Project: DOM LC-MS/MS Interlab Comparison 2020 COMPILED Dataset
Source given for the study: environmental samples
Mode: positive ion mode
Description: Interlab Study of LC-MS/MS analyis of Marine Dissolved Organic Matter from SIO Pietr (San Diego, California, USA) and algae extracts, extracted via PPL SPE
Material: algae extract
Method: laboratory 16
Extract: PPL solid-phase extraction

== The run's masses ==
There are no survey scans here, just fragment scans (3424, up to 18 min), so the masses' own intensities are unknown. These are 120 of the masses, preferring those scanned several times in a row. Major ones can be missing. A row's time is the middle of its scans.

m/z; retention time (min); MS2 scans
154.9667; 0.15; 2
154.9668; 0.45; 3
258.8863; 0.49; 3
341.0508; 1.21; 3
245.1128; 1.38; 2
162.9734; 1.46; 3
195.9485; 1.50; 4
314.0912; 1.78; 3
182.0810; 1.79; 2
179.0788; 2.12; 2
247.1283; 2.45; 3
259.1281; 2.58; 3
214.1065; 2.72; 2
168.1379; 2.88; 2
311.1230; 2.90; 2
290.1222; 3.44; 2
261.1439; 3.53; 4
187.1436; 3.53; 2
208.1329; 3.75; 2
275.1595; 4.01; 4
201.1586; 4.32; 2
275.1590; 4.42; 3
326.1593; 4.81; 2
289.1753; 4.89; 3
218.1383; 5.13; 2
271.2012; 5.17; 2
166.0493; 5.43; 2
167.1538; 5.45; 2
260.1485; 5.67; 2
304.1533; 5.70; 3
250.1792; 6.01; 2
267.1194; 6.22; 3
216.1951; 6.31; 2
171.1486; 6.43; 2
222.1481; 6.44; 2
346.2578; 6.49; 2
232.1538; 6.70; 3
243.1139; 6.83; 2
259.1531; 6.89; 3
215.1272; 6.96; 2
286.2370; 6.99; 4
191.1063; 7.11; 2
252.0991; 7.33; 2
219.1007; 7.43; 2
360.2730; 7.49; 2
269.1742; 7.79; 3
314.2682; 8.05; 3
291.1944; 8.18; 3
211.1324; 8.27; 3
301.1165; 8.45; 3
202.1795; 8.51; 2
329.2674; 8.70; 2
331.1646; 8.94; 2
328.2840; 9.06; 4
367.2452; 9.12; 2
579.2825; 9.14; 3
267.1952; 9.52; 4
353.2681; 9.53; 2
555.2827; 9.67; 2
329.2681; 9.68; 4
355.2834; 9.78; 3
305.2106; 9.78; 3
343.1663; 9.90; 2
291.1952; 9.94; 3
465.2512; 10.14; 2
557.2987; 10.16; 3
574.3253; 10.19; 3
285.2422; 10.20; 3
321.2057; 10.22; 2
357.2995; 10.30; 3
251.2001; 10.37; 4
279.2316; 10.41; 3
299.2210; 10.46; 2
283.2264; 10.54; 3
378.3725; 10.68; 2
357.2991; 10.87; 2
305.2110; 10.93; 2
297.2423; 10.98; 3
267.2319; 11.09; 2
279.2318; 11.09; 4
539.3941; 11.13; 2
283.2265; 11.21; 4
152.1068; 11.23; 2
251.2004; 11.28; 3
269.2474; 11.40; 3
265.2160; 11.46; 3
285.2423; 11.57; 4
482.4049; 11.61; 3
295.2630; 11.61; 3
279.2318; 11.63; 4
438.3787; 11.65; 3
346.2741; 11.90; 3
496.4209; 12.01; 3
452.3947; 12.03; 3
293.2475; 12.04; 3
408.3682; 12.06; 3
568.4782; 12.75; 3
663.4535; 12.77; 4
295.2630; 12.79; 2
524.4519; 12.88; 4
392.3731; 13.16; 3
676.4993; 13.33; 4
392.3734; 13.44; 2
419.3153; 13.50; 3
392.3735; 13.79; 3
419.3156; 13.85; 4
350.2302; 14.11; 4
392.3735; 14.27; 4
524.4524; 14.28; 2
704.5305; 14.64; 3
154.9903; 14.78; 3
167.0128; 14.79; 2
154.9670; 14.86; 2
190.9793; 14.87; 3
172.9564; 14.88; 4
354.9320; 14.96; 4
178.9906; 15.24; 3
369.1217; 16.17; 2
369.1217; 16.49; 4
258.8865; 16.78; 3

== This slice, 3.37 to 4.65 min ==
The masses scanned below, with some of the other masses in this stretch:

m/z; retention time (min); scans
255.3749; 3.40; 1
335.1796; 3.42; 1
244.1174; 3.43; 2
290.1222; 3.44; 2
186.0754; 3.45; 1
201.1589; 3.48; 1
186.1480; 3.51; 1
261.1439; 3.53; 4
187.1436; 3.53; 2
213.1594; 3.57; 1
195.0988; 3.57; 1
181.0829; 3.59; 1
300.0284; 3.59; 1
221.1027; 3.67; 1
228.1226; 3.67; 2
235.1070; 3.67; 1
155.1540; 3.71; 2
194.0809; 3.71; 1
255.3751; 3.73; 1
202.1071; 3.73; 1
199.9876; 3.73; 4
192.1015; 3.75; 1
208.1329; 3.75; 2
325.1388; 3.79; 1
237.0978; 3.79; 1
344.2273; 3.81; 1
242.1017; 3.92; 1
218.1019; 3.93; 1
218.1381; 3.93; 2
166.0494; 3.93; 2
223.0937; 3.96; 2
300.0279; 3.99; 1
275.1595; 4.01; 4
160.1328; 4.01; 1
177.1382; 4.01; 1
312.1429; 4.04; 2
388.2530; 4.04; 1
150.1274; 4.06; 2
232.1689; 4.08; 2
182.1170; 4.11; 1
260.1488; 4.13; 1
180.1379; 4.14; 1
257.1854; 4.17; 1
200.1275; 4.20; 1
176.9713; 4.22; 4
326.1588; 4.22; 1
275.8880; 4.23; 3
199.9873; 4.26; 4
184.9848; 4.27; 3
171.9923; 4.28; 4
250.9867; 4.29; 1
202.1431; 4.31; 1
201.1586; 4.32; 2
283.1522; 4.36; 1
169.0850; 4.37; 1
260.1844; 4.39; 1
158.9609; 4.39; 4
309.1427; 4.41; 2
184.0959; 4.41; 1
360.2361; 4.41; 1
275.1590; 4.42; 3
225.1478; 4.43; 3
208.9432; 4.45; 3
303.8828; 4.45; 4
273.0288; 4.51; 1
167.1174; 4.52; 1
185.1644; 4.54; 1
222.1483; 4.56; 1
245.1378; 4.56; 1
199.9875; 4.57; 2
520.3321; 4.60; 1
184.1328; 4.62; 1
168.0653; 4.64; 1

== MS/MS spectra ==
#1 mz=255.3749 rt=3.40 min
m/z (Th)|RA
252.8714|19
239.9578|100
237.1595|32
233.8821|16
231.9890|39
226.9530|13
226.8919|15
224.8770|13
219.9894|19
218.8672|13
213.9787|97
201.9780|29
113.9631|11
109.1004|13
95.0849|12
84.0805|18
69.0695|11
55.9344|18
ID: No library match. No confident formula.

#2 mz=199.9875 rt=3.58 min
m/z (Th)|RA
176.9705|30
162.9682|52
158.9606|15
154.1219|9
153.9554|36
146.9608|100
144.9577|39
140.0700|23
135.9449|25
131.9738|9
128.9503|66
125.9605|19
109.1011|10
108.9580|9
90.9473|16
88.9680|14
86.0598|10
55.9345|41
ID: Reads as inorganic or metal-containing ion. A better scan would help confirm this.

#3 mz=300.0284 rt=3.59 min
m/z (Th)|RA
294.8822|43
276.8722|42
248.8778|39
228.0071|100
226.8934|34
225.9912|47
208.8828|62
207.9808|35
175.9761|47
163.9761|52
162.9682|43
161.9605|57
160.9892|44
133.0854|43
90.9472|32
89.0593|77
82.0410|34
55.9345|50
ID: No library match. No confident formula. Small ions: 89.0593 C4H9O2+.

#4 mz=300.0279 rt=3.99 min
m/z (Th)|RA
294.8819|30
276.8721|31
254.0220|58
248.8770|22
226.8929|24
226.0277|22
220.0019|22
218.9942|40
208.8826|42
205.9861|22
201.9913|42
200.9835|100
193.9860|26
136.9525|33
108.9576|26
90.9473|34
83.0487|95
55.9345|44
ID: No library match. Candidate ion formulas, none certain: C10H10N3O6S+, score 0.73. Top candidate: [M+H]+ of C10H9N3O6S. Under C10H10N3O6S+: fragment formulas: 254.0220 C9H8N3O4S+, 226.0277 C8H8N3O3S+, 220.0019 C5H6N3O5S+, 218.9942 C7H7O6S+, 205.9861 C4H4N3O5S+, 201.9913 C5H4N3O4S+, 193.9860 C3H4N3O5S+, 136.9525 C2HO5S+, 108.9576 CHO4S+, 83.0487 C5H7O+. Mass differences fit CH2O2 to 254.0220, C2H2O3 to 226.0277.

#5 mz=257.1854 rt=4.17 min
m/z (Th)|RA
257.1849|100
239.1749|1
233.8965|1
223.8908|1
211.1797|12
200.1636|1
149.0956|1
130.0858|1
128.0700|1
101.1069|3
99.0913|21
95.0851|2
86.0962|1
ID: The ion is C13H25N2O3+. Likely class: Carboxylic acids and derivatives.
Peaks: 95.0851 = C7H11+; 99.0913 = C5H11N2+; 101.1069 = C5H13N2+; 211.1797 = C12H23N2O+; 239.1749 = C13H23N2O2+; 257.1849 = C13H25N2O3+ (precursor)

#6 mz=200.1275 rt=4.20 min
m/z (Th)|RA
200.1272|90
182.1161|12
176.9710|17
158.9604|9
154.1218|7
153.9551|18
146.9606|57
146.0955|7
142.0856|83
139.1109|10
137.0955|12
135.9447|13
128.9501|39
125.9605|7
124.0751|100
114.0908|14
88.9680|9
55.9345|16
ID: The ion is C10H18NO3+.
Peaks: 114.0908 = C6H12NO+; 124.0751 = C7H10NO+; 137.0955 = C9H13O+; 139.1109 = C9H15O+; 142.0856 = C7H12NO2+; 146.0955 = C10H12N+; 154.1218 = C9H16NO+; 182.1161 = C10H16NO2+; 200.1272 = C10H18NO3+ (precursor)

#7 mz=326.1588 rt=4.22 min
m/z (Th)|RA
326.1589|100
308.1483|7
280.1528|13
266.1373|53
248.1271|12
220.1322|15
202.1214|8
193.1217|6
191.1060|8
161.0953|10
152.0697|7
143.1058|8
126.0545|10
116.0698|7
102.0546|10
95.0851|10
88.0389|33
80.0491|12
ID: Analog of 3-Pyrrolidineacetic acid, 2-carboxy-4-[(1Z,3E,5R)-5-carboxy-1-methyl-1,3-hexadien-1-yl]-, (2S,3S,4S)- (CC(=CC=CC(C)C(=O)O)C1CNC(C(=O)O)C1CC(=O)O); mass difference +14.0157, +CH2. Likely C16H23NO6, observed as [M+H]+. Probably one more CH2 (methylated form or homolog); the site is not known. Treat the relationship as a lead only.
Peaks: 80.0491 = C5H6N+; 88.0389 = C3H6NO2+; 95.0851 = C7H11+; 102.0546 = C4H8NO2+; 126.0545 = C6H8NO2+; 152.0697 = C8H10NO2+; 161.0953 = C11H13O+; 191.1060 = C12H15O2+; 193.1217 = C12H17O2+; 202.1214 = C13H16NO+; 220.1322 = C13H18NO2+; 248.1271 = C14H18NO3+; 266.1373 = C14H20NO4+; 280.1528 = C15H22NO4+; 308.1483 = C16H22NO5+; 326.1589 = C16H24NO6+ (precursor)

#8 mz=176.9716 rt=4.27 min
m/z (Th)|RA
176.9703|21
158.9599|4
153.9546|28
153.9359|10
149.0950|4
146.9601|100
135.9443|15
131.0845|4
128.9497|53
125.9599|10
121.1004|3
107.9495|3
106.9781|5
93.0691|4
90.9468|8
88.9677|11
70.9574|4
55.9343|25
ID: Reads as inorganic or metal-containing ion.

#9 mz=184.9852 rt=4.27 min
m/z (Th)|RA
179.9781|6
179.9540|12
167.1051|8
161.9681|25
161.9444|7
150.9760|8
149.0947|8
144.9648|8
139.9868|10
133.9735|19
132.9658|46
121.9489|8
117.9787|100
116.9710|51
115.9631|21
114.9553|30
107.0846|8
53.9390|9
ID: Reads as inorganic or metal-containing ion.

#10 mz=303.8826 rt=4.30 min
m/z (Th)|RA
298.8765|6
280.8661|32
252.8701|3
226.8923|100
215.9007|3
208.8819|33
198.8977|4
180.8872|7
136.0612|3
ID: Reads as inorganic or metal-containing ion.

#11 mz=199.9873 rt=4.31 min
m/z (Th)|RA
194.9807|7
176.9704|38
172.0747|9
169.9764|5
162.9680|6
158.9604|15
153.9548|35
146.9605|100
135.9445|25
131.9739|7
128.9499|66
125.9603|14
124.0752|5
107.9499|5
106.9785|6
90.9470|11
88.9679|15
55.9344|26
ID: Reads as inorganic or metal-containing ion.

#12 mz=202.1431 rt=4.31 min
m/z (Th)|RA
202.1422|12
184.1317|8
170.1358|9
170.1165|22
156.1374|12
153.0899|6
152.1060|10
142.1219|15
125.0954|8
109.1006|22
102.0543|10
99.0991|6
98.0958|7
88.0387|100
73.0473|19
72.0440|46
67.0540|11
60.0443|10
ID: Ion formula probably C10H20NO3+.
Peaks: 60.0443 = C2H6NO+; 67.0540 = C5H7+; 72.0440 = C3H6NO+; 88.0387 = C3H6NO2+; 98.0958 = C6H12N+; 102.0543 = C4H8NO2+; 109.1006 = C8H13+; 125.0954 = C8H13O+; 142.1219 = C8H16NO+; 152.1060 = C9H14NO+; 153.0899 = C9H13O2+; 156.1374 = C9H18NO+; 170.1165 = C9H16NO2+; 184.1317 = C10H18NO2+; 202.1422 = C10H20NO3+ (precursor)

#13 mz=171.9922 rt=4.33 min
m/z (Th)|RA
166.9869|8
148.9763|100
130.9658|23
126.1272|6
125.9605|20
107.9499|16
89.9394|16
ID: Reads as inorganic or metal-containing ion.

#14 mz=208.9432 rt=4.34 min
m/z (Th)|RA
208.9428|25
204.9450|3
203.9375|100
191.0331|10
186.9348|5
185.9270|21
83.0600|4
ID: Reads as inorganic or metal-containing ion.

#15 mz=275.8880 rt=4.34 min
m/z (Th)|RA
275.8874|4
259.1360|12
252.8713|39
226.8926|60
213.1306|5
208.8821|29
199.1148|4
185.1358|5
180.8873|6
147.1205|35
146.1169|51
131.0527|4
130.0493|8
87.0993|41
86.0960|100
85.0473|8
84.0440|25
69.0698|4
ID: Reads as inorganic or metal-containing ion. A better scan would help confirm this.

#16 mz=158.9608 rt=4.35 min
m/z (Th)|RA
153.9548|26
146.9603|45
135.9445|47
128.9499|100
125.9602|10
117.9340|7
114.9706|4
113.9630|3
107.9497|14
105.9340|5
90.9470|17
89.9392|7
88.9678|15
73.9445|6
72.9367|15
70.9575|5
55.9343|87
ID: Reads as inorganic or metal-containing ion.

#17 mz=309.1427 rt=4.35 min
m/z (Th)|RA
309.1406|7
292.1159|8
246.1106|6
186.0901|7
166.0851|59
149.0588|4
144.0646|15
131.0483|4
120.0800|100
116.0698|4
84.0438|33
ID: C15H21N2O5+; most likely C15H20N2O5 as [M+H]+. No structure assigned.
Peaks: 84.0438 = C4H6NO+; 120.0800 = C8H10N+; 131.0483 = C9H7O+; 144.0646 = C6H10NO3+; 149.0588 = C9H9O2+; 166.0851 = C9H12NO2+; 186.0901 = C12H12NO+; 246.1106 = C14H16NO3+; 292.1159 = C15H18NO5+; 309.1406 = C15H21N2O5+ (precursor)
Chance of each structure for C15H20N2O5 [M+H]+: COC(=O)C(N)CCC(=O)NC(Cc1ccccc1)C(=O)O (in silico), p=16%; other, p=84%

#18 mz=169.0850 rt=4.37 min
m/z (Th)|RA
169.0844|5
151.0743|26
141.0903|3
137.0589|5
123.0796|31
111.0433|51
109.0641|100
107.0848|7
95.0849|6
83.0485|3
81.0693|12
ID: The ion is C9H13O3+.
Peaks: 81.0693 = C6H9+; 95.0849 = C7H11+; 107.0848 = C8H11+; 109.0641 = C7H9O+; 111.0433 = C6H7O2+; 123.0796 = C8H11O+; 137.0589 = C8H9O2+; 151.0743 = C9H11O2+; 169.0844 = C9H13O3+ (precursor)
Chance of each structure for C9H12O3 [M+H]+: 3-methyl-2-(3-oxobutyl)-2H-furan-5-one, CC(=O)CCC1OC(=O)C=C1C, p=18%; Epoxyoxophorone, CC1(C)CC(=O)C2OC2(C)C1=O, p=4%; 2-(3-oxobutyl)cyclopentane-1,3-dione, CC(=O)CCC1C(=O)CCC1=O, p=3%; CC(=O)CCC1=C(C)COC1=O (in silico), p=3%; other, p=72%

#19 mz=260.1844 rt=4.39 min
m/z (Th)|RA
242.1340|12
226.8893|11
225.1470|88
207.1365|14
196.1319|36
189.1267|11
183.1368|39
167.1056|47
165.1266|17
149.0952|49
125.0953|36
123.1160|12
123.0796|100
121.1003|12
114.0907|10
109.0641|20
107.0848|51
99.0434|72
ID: The ion is C13H26NO4+.
Peaks: 99.0434 = C5H7O2+; 107.0848 = C8H11+; 109.0641 = C7H9O+; 121.1003 = C9H13+; 123.0796 = C8H11O+; 123.1160 = C9H15+; 125.0953 = C8H13O+; 149.0952 = C10H13O+; 165.1266 = C11H17O+; 167.1056 = C10H15O2+; 183.1368 = C11H19O2+; 189.1267 = C13H17O+; 196.1319 = C11H18NO2+; 207.1365 = C13H19O2+; 225.1470 = C13H21O3+

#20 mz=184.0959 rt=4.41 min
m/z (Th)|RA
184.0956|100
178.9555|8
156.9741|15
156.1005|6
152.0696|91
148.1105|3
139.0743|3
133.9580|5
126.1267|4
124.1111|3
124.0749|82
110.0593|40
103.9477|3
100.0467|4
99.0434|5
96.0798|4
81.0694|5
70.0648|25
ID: C9H14NO3+; most likely C9H13NO3 as [M+H]+. No structure assigned.
Peaks: 70.0648 = C4H8N+; 81.0694 = C6H9+; 96.0798 = C6H10N+; 99.0434 = C5H7O2+; 110.0593 = C6H8NO+; 124.0749 = C7H10NO+; 152.0696 = C8H10NO2+; 156.1005 = C8H14NO2+; 184.0956 = C9H14NO3+ (precursor)

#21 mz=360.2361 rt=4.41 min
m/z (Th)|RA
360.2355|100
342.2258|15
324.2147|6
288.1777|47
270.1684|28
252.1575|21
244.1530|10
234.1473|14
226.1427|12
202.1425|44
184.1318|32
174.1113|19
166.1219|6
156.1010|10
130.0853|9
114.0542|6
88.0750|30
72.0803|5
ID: C18H34NO6+; most likely C18H33NO6 as [M+H]+. No structure assigned.
Peaks: 72.0803 = C4H10N+; 88.0750 = C4H10NO+; 114.0542 = C5H8NO2+; 130.0853 = C6H12NO2+; 156.1010 = C8H14NO2+; 166.1219 = C10H16NO+; 174.1113 = C8H16NO3+; 184.1318 = C10H18NO2+; 202.1425 = C10H20NO3+; 226.1427 = C12H20NO3+; 244.1530 = C12H22NO4+; 270.1684 = C14H24NO4+; 288.1777 = C14H26NO5+; 324.2147 = C18H30NO4+; 342.2258 = C18H32NO5+; 360.2355 = C18H34NO6+ (precursor)

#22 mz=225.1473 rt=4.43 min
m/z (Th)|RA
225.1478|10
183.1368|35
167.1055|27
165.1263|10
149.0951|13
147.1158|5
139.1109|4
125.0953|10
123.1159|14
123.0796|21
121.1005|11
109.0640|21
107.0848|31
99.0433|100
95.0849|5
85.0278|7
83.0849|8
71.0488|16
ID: The ion is C13H21O3+.
Peaks: 71.0488 = C4H7O+; 83.0849 = C6H11+; 85.0278 = C4H5O2+; 95.0849 = C7H11+; 99.0433 = C5H7O2+; 107.0848 = C8H11+; 109.0640 = C7H9O+; 121.1005 = C9H13+; 123.0796 = C8H11O+; 123.1159 = C9H15+; 125.0953 = C8H13O+; 139.1109 = C9H15O+; 147.1158 = C11H15+; 149.0951 = C10H13O+; 165.1263 = C11H17O+; 167.1055 = C10H15O2+; 183.1368 = C11H19O2+; 225.1478 = C13H21O3+ (precursor)

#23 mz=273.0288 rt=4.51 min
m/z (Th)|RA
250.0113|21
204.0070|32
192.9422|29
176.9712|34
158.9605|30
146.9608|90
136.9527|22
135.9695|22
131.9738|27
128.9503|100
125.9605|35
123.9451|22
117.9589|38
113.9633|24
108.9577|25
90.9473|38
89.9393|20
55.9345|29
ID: Reads as inorganic or metal-containing ion.

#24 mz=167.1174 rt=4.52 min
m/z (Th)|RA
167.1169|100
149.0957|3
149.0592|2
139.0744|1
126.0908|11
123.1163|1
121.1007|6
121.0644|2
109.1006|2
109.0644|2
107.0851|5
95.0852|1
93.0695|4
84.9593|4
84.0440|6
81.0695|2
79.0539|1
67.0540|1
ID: The ion is C9H15N2O+.
Peaks: 67.0540 = C5H7+; 79.0539 = C6H7+; 81.0695 = C6H9+; 84.0440 = C4H6NO+; 93.0695 = C7H9+; 95.0852 = C7H11+; 107.0851 = C8H11+; 109.0644 = C7H9O+; 109.1006 = C8H13+; 121.0644 = C8H9O+; 126.0908 = C7H12NO+; 167.1169 = C9H15N2O+ (precursor)

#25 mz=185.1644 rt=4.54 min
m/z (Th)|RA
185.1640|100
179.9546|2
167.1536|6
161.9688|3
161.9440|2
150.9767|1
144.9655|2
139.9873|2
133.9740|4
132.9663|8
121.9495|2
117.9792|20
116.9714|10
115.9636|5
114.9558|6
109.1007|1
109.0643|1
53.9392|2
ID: Ion formula probably C10H21N2O+. This ion alone may not settle the call.

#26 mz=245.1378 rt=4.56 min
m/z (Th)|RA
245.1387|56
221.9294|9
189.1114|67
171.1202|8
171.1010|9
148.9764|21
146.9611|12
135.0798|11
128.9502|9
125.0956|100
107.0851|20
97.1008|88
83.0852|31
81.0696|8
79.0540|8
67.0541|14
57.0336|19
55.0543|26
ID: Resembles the [M+H]+ spectrum of Diethyl 2-methyl-3-oxosuccinate (CCOC(=O)C(=O)C(C)C(=O)OCC, m/z 203.0914); the precursor differs by +C3H6. Ion C12H21O5+, neutral C12H20O5. The scaffold is a hypothesis.
Peaks: 55.0543 = C4H7+; 57.0336 = C3H5O+; 67.0541 = C5H7+; 79.0540 = C6H7+; 81.0696 = C6H9+; 83.0852 = C6H11+; 97.1008 = C7H13+; 107.0851 = C8H11+; 125.0956 = C8H13O+; 135.0798 = C9H11O+; 171.1010 = C9H15O3+; 189.1114 = C9H17O4+; 245.1387 = C12H21O5+ (precursor)

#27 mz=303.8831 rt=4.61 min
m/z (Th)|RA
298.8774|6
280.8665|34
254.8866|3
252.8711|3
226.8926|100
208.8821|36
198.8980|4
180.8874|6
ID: Reads as inorganic or metal-containing ion.

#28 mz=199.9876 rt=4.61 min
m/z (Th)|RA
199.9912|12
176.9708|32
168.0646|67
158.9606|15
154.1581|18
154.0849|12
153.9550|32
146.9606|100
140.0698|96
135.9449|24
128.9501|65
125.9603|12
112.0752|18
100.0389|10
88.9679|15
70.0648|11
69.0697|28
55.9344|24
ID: Reads as inorganic or metal-containing ion.

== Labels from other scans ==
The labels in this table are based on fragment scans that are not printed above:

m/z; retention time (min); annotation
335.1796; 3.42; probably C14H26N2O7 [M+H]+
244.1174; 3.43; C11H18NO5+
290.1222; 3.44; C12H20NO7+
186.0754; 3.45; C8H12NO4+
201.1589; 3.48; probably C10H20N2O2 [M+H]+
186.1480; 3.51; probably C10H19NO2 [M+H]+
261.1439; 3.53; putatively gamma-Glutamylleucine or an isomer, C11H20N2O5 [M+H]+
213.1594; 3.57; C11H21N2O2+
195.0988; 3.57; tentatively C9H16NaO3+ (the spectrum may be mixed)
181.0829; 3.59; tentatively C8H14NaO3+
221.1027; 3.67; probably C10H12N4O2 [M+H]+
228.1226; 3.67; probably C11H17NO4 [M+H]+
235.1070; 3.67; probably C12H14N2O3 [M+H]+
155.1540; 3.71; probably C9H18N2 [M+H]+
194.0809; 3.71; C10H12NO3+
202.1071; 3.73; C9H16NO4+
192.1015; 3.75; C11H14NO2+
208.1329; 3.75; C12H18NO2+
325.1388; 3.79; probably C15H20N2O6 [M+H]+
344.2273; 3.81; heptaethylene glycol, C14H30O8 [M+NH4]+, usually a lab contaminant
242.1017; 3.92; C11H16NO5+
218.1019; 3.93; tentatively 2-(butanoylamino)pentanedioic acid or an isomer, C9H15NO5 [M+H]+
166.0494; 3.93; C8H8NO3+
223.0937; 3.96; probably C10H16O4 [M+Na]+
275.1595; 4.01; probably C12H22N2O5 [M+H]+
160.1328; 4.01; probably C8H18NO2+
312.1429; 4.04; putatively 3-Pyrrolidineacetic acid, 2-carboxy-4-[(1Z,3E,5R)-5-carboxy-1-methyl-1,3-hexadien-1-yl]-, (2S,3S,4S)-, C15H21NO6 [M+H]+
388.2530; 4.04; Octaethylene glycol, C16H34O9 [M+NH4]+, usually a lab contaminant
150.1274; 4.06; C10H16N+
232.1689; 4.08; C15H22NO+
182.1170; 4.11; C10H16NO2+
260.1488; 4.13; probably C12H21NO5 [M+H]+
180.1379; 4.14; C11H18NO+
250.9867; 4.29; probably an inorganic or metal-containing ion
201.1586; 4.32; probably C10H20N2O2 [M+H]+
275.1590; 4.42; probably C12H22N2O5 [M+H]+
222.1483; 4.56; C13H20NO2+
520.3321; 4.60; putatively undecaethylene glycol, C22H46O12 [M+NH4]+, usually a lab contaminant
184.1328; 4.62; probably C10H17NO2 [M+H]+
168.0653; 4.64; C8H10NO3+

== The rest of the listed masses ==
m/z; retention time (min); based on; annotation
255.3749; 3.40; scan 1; unlabelled
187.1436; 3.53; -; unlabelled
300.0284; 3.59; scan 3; unlabelled
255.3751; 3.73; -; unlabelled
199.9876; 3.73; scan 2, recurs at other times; probably an inorganic or metal-containing ion (perhaps background, or a peak's tail)
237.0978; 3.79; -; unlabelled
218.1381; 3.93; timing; probably [M+NH4]+ of the molecule that gives 223.0937 (C10H16O4)
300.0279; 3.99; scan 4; unlabelled
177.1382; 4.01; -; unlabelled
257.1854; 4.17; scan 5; C13H25N2O3+
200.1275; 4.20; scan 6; C10H18NO3+
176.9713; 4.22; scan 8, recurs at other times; probably an inorganic or metal-containing ion (perhaps background, or a peak's tail)
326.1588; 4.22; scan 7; probably C16H23NO6 [M+H]+
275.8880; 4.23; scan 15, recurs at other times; probably an inorganic or metal-containing ion (perhaps background, or a peak's tail)
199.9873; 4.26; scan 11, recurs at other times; probably an inorganic or metal-containing ion (perhaps background, or a peak's tail)
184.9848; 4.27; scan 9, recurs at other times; probably an inorganic or metal-containing ion (perhaps background, or a peak's tail)
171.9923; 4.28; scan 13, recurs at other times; probably an inorganic or metal-containing ion (perhaps background, or a peak's tail)
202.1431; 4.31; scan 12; tentatively C10H20NO3+
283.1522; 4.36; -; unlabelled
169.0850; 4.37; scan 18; C9H13O3+
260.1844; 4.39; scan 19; C13H26NO4+
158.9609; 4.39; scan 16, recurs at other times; probably an inorganic or metal-containing ion (perhaps background, or a peak's tail)
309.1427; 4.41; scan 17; probably C15H20N2O5 [M+H]+
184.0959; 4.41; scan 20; probably C9H13NO3 [M+H]+
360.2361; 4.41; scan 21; probably C18H33NO6 [M+H]+
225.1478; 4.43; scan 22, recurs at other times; C13H21O3+ (perhaps background, or a peak's tail)
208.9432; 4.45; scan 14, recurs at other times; probably an inorganic or metal-containing ion (perhaps background, or a peak's tail)
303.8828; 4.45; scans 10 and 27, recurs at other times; probably an inorganic or metal-containing ion (perhaps background, or a peak's tail)
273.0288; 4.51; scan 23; probably an inorganic or metal-containing ion
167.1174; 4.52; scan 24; C9H15N2O+
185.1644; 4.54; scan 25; tentatively C10H21N2O+
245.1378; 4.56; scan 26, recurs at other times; probably C12H20O5 [M+H]+ (perhaps background, or a peak's tail)
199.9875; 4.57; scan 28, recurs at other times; probably an inorganic or metal-containing ion (perhaps background, or a peak's tail)

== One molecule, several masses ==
- At 3.96 min, 2 masses probably come from one molecule, C10H16O4: 223.0937 [M+Na]+ and 218.1381 [M+NH4]+.